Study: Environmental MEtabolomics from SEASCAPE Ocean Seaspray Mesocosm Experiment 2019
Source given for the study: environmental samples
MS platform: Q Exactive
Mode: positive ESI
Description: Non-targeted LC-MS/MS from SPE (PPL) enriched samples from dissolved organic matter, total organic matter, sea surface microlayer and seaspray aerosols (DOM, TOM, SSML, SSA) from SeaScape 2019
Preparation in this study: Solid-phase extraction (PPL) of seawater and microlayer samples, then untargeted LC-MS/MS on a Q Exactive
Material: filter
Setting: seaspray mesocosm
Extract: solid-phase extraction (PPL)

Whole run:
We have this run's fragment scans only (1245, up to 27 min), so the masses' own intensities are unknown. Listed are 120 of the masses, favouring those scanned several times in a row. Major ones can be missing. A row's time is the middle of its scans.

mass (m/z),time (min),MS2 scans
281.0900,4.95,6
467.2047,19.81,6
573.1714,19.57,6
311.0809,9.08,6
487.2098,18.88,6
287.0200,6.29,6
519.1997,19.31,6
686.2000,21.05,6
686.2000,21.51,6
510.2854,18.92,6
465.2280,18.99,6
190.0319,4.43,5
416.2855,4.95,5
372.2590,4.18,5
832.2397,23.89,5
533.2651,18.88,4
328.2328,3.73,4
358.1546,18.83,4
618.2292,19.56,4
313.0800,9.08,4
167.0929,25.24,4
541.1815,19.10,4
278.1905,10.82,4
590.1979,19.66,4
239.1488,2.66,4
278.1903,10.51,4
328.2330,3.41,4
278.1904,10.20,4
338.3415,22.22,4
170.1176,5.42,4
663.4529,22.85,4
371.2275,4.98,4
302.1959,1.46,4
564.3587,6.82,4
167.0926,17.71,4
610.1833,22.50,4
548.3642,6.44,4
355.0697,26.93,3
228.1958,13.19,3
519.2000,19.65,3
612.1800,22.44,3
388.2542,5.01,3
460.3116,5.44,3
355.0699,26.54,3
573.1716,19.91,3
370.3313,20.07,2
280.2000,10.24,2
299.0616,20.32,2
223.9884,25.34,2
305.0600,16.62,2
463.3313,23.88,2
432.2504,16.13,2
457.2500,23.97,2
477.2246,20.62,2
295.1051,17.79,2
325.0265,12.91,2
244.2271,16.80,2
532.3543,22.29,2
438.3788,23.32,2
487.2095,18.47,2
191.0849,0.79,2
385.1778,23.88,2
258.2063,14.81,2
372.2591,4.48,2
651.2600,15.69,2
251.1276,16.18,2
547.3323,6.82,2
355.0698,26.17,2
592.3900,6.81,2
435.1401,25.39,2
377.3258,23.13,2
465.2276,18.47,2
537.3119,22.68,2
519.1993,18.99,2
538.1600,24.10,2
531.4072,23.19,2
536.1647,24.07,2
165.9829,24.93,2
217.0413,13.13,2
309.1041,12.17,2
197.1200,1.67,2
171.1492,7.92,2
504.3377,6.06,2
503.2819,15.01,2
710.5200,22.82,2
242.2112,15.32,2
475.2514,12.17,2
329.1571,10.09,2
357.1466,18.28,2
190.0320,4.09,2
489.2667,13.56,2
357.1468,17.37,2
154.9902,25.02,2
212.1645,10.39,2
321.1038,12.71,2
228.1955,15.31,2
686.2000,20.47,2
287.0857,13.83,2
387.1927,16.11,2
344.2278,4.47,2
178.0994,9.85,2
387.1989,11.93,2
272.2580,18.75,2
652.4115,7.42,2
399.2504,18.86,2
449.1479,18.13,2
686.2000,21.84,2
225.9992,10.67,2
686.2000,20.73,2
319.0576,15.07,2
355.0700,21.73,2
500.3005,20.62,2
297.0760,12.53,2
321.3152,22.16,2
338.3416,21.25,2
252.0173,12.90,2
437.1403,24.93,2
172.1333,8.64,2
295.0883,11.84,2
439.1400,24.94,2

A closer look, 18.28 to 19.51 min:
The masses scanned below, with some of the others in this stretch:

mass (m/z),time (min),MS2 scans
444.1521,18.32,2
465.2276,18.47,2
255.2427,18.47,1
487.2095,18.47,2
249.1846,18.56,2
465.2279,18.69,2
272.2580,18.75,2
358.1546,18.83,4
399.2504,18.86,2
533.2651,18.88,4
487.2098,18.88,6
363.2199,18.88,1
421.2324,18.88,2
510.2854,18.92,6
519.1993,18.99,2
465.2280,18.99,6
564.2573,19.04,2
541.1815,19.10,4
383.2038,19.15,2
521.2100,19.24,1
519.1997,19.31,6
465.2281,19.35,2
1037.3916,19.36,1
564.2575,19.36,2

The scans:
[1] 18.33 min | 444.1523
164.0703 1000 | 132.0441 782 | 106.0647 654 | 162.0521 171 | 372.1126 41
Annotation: Small ions: 106.0647 C7H8N+. Formula candidates: C18H27N3O8P+, score 0.12; C23H23N3NaO5+, score 0.11. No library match.

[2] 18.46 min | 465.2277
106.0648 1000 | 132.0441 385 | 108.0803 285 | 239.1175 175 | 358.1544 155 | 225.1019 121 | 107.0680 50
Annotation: Likely formula C29H28N4O2 ([M+H]+, ion C29H29N4O2+). Likely class: Benzene and substituted derivatives.
Peaks: 358.1544 C22H20N3O2+; 239.1175 C15H15N2O+; 225.1019 C14H13N2O+; 132.0441 C8H6NO+; 108.0803 C7H10N+; 106.0648 C7H8N+

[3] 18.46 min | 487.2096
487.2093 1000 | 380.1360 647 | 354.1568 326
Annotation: Appears at about the same time as scan 2, and the two masses fit one molecule, C29H28N4O2, as [M+H]+ there and [M+Na]+ here. So this ion is probably C29H28N4NaO2+.
Peaks: 487.2093 C29H28N4NaO2+ (precursor); 380.1360 C22H19N3NaO2+; 354.1568 C21H21N3NaO+

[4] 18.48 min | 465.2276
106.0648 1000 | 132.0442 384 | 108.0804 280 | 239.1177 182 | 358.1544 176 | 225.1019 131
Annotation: Likely formula C29H28N4O2 ([M+H]+, ion C29H29N4O2+).
Peaks: 358.1544 C22H20N3O2+; 239.1177 C15H15N2O+; 225.1019 C14H13N2O+; 132.0442 C8H6NO+; 108.0804 C7H10N+; 106.0648 C7H8N+

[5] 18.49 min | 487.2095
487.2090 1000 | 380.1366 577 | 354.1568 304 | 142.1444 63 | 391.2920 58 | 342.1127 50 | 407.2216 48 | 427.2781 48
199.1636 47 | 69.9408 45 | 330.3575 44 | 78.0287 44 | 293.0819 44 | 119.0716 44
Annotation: Comes out with scan 2, and together they fit one molecule, C29H28N4O2, as [M+H]+ there and [M+Na]+ here. So this ion is probably C29H28N4NaO2+.
Peaks: 487.2090 C29H28N4NaO2+ (precursor); 407.2216 C27H27N4+; 380.1366 C22H19N3NaO2+; 354.1568 C21H21N3NaO+

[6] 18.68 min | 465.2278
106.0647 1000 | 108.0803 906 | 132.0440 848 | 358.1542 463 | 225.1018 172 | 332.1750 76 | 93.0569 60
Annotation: Likely formula C29H28N4O2 ([M+H]+, ion C29H29N4O2+). Likely class: Benzene and substituted derivatives.
Peaks: 358.1542 C22H20N3O2+; 332.1750 C21H22N3O+; 225.1018 C14H13N2O+; 132.0440 C8H6NO+; 108.0803 C7H10N+; 106.0647 C7H8N+

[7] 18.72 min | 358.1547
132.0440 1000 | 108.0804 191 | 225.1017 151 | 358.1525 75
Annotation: The ion is best explained as C22H20N3O2+.
Peaks: 358.1525 C22H20N3O2+ (precursor); 225.1017 C14H13N2O+; 132.0440 C8H6NO+; 108.0804 C7H10N+

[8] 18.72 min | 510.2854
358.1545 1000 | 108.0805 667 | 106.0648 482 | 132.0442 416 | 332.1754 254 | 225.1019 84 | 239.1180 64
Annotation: Small ions: 108.0805 C7H10N+, 106.0648 C7H8N+. No confident formula. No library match.

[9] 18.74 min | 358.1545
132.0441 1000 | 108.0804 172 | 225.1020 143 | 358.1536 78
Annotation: Formula candidates: C22H20N3O2+, score 0.77. If right, neutral C22H19N3O2, [M+H]+. Assuming C22H20N3O2+: assigned product ions: 225.1020 C14H13N2O+, 132.0441 C8H6NO+, 108.0804 C7H10N+. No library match.

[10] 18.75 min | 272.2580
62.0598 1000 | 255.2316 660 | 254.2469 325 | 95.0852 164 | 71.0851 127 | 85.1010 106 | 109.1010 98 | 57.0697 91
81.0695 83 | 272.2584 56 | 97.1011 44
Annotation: Level 3: NAE 14:0 | C16H33NO2 | [M+H]+.
Peaks: 272.2584 C16H34NO2+ (precursor); 255.2316 C16H31O2+; 254.2469 C16H32NO+; 109.1010 C8H13+; 97.1011 C7H13+; 95.0852 C7H11+; 85.1010 C6H13+; 81.0695 C6H9+; 71.0851 C5H11+; 62.0598 C2H8NO+; 57.0697 C4H9+

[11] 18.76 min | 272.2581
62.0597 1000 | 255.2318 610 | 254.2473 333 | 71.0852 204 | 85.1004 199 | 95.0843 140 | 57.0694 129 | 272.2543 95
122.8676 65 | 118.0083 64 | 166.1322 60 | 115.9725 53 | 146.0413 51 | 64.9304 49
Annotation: [M+H]+ of NAE 14:0, C16H33NO2 (rule-based lipid annotation).
Peaks: 255.2318 C16H31O2+; 254.2473 C16H32NO+; 85.1004 C6H13+; 71.0852 C5H11+; 62.0597 C2H8NO+; 57.0694 C4H9+

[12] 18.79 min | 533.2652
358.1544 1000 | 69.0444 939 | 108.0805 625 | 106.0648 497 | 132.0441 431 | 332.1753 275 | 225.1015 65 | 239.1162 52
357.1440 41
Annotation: Small ions: 108.0805 C7H10N+, 106.0648 C7H8N+, 69.0444 C3H5N2+. No confident formula. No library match.

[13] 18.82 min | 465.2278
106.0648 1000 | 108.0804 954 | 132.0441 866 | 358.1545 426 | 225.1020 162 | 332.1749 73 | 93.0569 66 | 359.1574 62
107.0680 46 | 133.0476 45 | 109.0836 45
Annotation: Likely formula C29H28N4O2 ([M+H]+, ion C29H29N4O2+).
Peaks: 358.1545 C22H20N3O2+; 332.1749 C21H22N3O+; 225.1020 C14H13N2O+; 132.0441 C8H6NO+; 108.0804 C7H10N+; 106.0648 C7H8N+

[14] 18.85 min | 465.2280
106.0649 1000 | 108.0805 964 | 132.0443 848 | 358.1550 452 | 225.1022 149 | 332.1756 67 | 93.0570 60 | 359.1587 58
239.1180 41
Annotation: Likely formula C29H28N4O2 ([M+H]+, ion C29H29N4O2+). Likely class: Benzene and substituted derivatives.
Peaks: 358.1550 C22H20N3O2+; 332.1756 C21H22N3O+; 239.1180 C15H15N2O+; 225.1022 C14H13N2O+; 132.0443 C8H6NO+; 108.0805 C7H10N+; 106.0649 C7H8N+

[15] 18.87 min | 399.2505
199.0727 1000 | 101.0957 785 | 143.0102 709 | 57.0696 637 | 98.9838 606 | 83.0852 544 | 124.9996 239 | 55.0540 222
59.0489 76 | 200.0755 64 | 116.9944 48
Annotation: [M+H]+, C18H39O7P, CCCCOCCOP(=O)(OCCOCCCC)OCCOCCCC, Tri(butoxyethyl)phosphate [level 2].
Peaks: 199.0727 C6H16O5P+; 143.0102 C2H8O5P+; 124.9996 C2H6O4P+; 101.0957 C6H13O+; 98.9838 H4O4P+; 83.0852 C6H11+; 59.0489 C3H7O+; 57.0696 C4H9+; 55.0540 C4H7+

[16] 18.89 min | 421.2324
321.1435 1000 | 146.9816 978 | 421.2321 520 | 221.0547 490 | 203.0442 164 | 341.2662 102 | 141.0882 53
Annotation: Elutes with scan 15, and together they fit one molecule, C18H39O7P, as [M+H]+ there and [M+Na]+ here. That would make the ion C18H39NaO7P+.
Structure candidates for C18H39O7P [M+Na]+, most likely first: Tri(butoxyethyl)phosphate, CCCCOCCOP(=O)(OCCOCCCC)OCCOCCCC, p=0.17; something else, p=0.83
Peaks: 421.2321 C18H39NaO7P+ (precursor); 341.2662 C18H38NaO4+; 321.1435 C12H27NaO6P+; 221.0547 C6H15NaO5P+; 203.0442 C6H13NaO4P+; 146.9816 C2H5NaO4P+; 141.0882 C6H14NaO2+

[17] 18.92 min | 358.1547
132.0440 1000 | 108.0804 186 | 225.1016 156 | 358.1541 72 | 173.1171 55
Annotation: The ion is best explained as C22H20N3O2+.
Peaks: 358.1541 C22H20N3O2+ (precursor); 225.1016 C14H13N2O+; 132.0440 C8H6NO+; 108.0804 C7H10N+

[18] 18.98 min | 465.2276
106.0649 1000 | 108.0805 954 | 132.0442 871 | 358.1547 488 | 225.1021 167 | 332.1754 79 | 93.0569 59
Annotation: Likely formula C29H28N4O2 ([M+H]+, ion C29H29N4O2+). Likely class: Benzene and substituted derivatives.
Peaks: 358.1547 C22H20N3O2+; 332.1754 C21H22N3O+; 225.1021 C14H13N2O+; 132.0442 C8H6NO+; 108.0805 C7H10N+; 106.0649 C7H8N+

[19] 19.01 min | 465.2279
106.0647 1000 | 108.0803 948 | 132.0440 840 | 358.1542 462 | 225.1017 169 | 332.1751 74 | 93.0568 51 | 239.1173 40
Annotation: Likely formula C29H28N4O2 ([M+H]+, ion C29H29N4O2+). Likely class: Benzene and substituted derivatives.
Peaks: 358.1542 C22H20N3O2+; 332.1751 C21H22N3O+; 239.1173 C15H15N2O+; 225.1017 C14H13N2O+; 132.0440 C8H6NO+; 108.0803 C7H10N+; 106.0647 C7H8N+

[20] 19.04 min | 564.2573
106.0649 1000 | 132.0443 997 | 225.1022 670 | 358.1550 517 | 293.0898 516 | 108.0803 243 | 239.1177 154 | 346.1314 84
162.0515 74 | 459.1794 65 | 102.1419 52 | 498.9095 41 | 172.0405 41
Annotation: Small ions: 108.0803 C7H10N+, 106.0649 C7H8N+. No confident formula. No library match.

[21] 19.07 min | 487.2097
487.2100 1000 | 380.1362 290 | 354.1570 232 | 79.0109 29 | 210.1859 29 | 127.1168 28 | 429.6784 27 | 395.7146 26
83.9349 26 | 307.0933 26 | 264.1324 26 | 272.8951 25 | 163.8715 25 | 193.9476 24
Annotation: Likely formula C29H28N4O2 ([M+Na]+, ion C29H28N4NaO2+). Likely class: Benzene and substituted derivatives. This ion alone may not settle the call.
Peaks: 487.2100 C29H28N4NaO2+ (precursor); 380.1362 C22H19N3NaO2+; 354.1570 C21H21N3NaO+

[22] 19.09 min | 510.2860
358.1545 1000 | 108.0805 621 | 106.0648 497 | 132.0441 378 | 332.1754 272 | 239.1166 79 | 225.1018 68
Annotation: Small ions: 108.0805 C7H10N+, 106.0648 C7H8N+. No confident formula. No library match.

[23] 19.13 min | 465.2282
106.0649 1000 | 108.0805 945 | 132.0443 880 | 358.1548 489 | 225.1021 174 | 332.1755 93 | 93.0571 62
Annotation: Likely formula C29H28N4O2 ([M+H]+, ion C29H29N4O2+). Likely class: Benzene and substituted derivatives.
Peaks: 358.1548 C22H20N3O2+; 332.1755 C21H22N3O+; 225.1021 C14H13N2O+; 132.0443 C8H6NO+; 108.0805 C7H10N+; 106.0649 C7H8N+

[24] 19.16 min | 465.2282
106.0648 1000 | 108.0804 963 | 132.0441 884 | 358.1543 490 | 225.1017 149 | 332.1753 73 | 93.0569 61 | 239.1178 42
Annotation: Likely formula C29H28N4O2 ([M+H]+, ion C29H29N4O2+). Likely class: Benzene and substituted derivatives.
Peaks: 358.1543 C22H20N3O2+; 332.1753 C21H22N3O+; 239.1178 C15H15N2O+; 225.1017 C14H13N2O+; 132.0441 C8H6NO+; 108.0804 C7H10N+; 106.0648 C7H8N+

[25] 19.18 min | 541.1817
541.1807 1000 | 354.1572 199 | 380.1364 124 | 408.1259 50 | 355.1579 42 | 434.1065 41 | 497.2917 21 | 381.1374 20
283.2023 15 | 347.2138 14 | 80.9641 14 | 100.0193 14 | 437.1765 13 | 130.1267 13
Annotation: Best ion formula, uncertain: C29H25F3N4NaO2+.
Peaks: 541.1807 C29H25F3N4NaO2+ (precursor); 408.1259 C26H17FN2O2+•

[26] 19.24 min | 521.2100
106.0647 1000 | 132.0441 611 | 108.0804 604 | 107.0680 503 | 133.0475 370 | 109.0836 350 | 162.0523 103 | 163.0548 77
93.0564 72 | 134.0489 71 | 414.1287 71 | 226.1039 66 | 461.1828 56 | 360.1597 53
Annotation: Small ions: 108.0804 C7H10N+, 106.0647 C7H8N+. No confident formula. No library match.

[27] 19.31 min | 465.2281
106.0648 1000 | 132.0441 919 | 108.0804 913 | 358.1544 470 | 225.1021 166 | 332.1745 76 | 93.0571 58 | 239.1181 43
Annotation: Likely formula C29H28N4O2 ([M+H]+, ion C29H29N4O2+). Likely class: Benzene and substituted derivatives.
Peaks: 358.1544 C22H20N3O2+; 332.1745 C21H22N3O+; 239.1181 C15H15N2O+; 225.1021 C14H13N2O+; 132.0441 C8H6NO+; 108.0804 C7H10N+; 106.0648 C7H8N+

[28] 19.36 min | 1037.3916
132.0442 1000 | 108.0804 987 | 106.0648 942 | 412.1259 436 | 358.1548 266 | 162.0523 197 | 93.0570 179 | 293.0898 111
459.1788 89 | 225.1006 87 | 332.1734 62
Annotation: Likely formula C29H25F3N4O2 ([2M+H]+, ion C58H51F6N8O4+). Likely class: Benzene and substituted derivatives. This ion alone may not settle the call.
Peaks: 459.1788 C27H22F3N4+; 132.0442 C8H6NO+; 108.0804 C7H10N+; 106.0648 C7H8N+

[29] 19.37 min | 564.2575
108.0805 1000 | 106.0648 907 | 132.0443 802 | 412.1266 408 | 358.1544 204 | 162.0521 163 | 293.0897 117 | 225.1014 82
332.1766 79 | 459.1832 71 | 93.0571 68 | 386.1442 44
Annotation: Small ions: 108.0805 C7H10N+, 106.0648 C7H8N+. No confident formula. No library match.

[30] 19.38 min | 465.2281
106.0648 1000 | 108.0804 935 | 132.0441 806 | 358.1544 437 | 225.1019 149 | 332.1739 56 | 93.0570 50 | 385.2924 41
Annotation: Likely formula C29H28N4O2 ([M+H]+, ion C29H29N4O2+). Likely class: Benzene and substituted derivatives.
Peaks: 358.1544 C22H20N3O2+; 225.1019 C14H13N2O+; 132.0441 C8H6NO+; 108.0804 C7H10N+; 106.0648 C7H8N+

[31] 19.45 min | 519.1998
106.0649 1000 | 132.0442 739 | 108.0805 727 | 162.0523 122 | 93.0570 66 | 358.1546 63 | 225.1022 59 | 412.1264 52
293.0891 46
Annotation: Elutes with scan 28, and together they fit one molecule, C29H25F3N4O2, as [2M+H]+ there and [M+H]+ here. That would make the ion C29H26F3N4O2+.
Peaks: 412.1264 C22H17F3N3O2+; 358.1546 C22H20N3O2+; 293.0891 C15H12F3N2O+; 162.0523 C7H7F3N+; 132.0442 C8H6NO+; 108.0805 C7H10N+; 106.0649 C7H8N+

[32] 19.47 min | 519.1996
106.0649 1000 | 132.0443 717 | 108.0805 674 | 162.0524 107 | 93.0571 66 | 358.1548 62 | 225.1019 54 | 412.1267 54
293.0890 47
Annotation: Elutes with scan 28, and together they fit one molecule, C29H25F3N4O2, as [2M+H]+ there and [M+H]+ here. The ion is then C29H26F3N4O2+.
Peaks: 412.1267 C22H17F3N3O2+; 358.1548 C22H20N3O2+; 293.0890 C15H12F3N2O+; 225.1019 C14H13N2O+; 162.0524 C7H7F3N+; 132.0443 C8H6NO+; 108.0805 C7H10N+; 106.0649 C7H8N+

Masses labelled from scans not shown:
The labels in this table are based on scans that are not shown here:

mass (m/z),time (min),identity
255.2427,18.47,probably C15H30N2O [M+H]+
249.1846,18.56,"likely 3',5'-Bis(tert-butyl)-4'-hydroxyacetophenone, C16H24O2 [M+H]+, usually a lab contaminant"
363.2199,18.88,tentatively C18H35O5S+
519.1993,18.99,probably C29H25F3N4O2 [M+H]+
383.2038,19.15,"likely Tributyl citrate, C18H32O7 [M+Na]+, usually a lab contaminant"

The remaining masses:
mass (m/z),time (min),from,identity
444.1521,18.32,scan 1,unlabelled
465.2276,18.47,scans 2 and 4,probably C29H28N4O2 [M+H]+
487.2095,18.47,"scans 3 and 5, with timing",probably [M+Na]+ of the molecule that gives 465.2276 (C29H28N4O2)
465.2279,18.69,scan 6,probably C29H28N4O2 [M+H]+
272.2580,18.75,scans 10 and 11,"NAE 14:0, C16H33NO2 [M+H]+"
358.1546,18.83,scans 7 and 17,C22H20N3O2+
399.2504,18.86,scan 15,"putatively Tri(butoxyethyl)phosphate, C18H39O7P [M+H]+, usually a lab contaminant"
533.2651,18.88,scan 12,unlabelled
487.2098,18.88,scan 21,probably C29H28N4O2 [M+Na]+
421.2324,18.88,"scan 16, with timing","probably [M+Na]+ of the molecule that gives 399.2504 (putatively Tri(butoxyethyl)phosphate), usually a lab contaminant"
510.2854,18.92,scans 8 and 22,unlabelled
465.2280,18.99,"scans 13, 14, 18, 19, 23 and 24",probably C29H28N4O2 [M+H]+
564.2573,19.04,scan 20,unlabelled
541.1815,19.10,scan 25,tentatively C29H25F3N4NaO2+
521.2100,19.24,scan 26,unlabelled
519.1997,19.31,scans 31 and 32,probably C29H25F3N4O2 [M+H]+
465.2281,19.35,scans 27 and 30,probably C29H28N4O2 [M+H]+
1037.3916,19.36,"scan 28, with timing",probably [2M+H]+ of the molecule that gives 519.1997 (C29H25F3N4O2)
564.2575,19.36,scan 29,unlabelled

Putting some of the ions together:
- At 18.47 min, 2 masses probably come from one molecule, C29H28N4O2: 465.2276 [M+H]+ and 487.2095 [M+Na]+.
- At 18.86 min, 2 masses probably come from one molecule, putatively Tri(butoxyethyl)phosphate (C18H39O7P), usually a lab contaminant: 399.2504 [M+H]+ and 421.2324 [M+Na]+.
- At 19.31 min, 2 masses probably come from one molecule, C29H25F3N4O2: 519.1997 [M+H]+ and 1037.3916 [2M+H]+.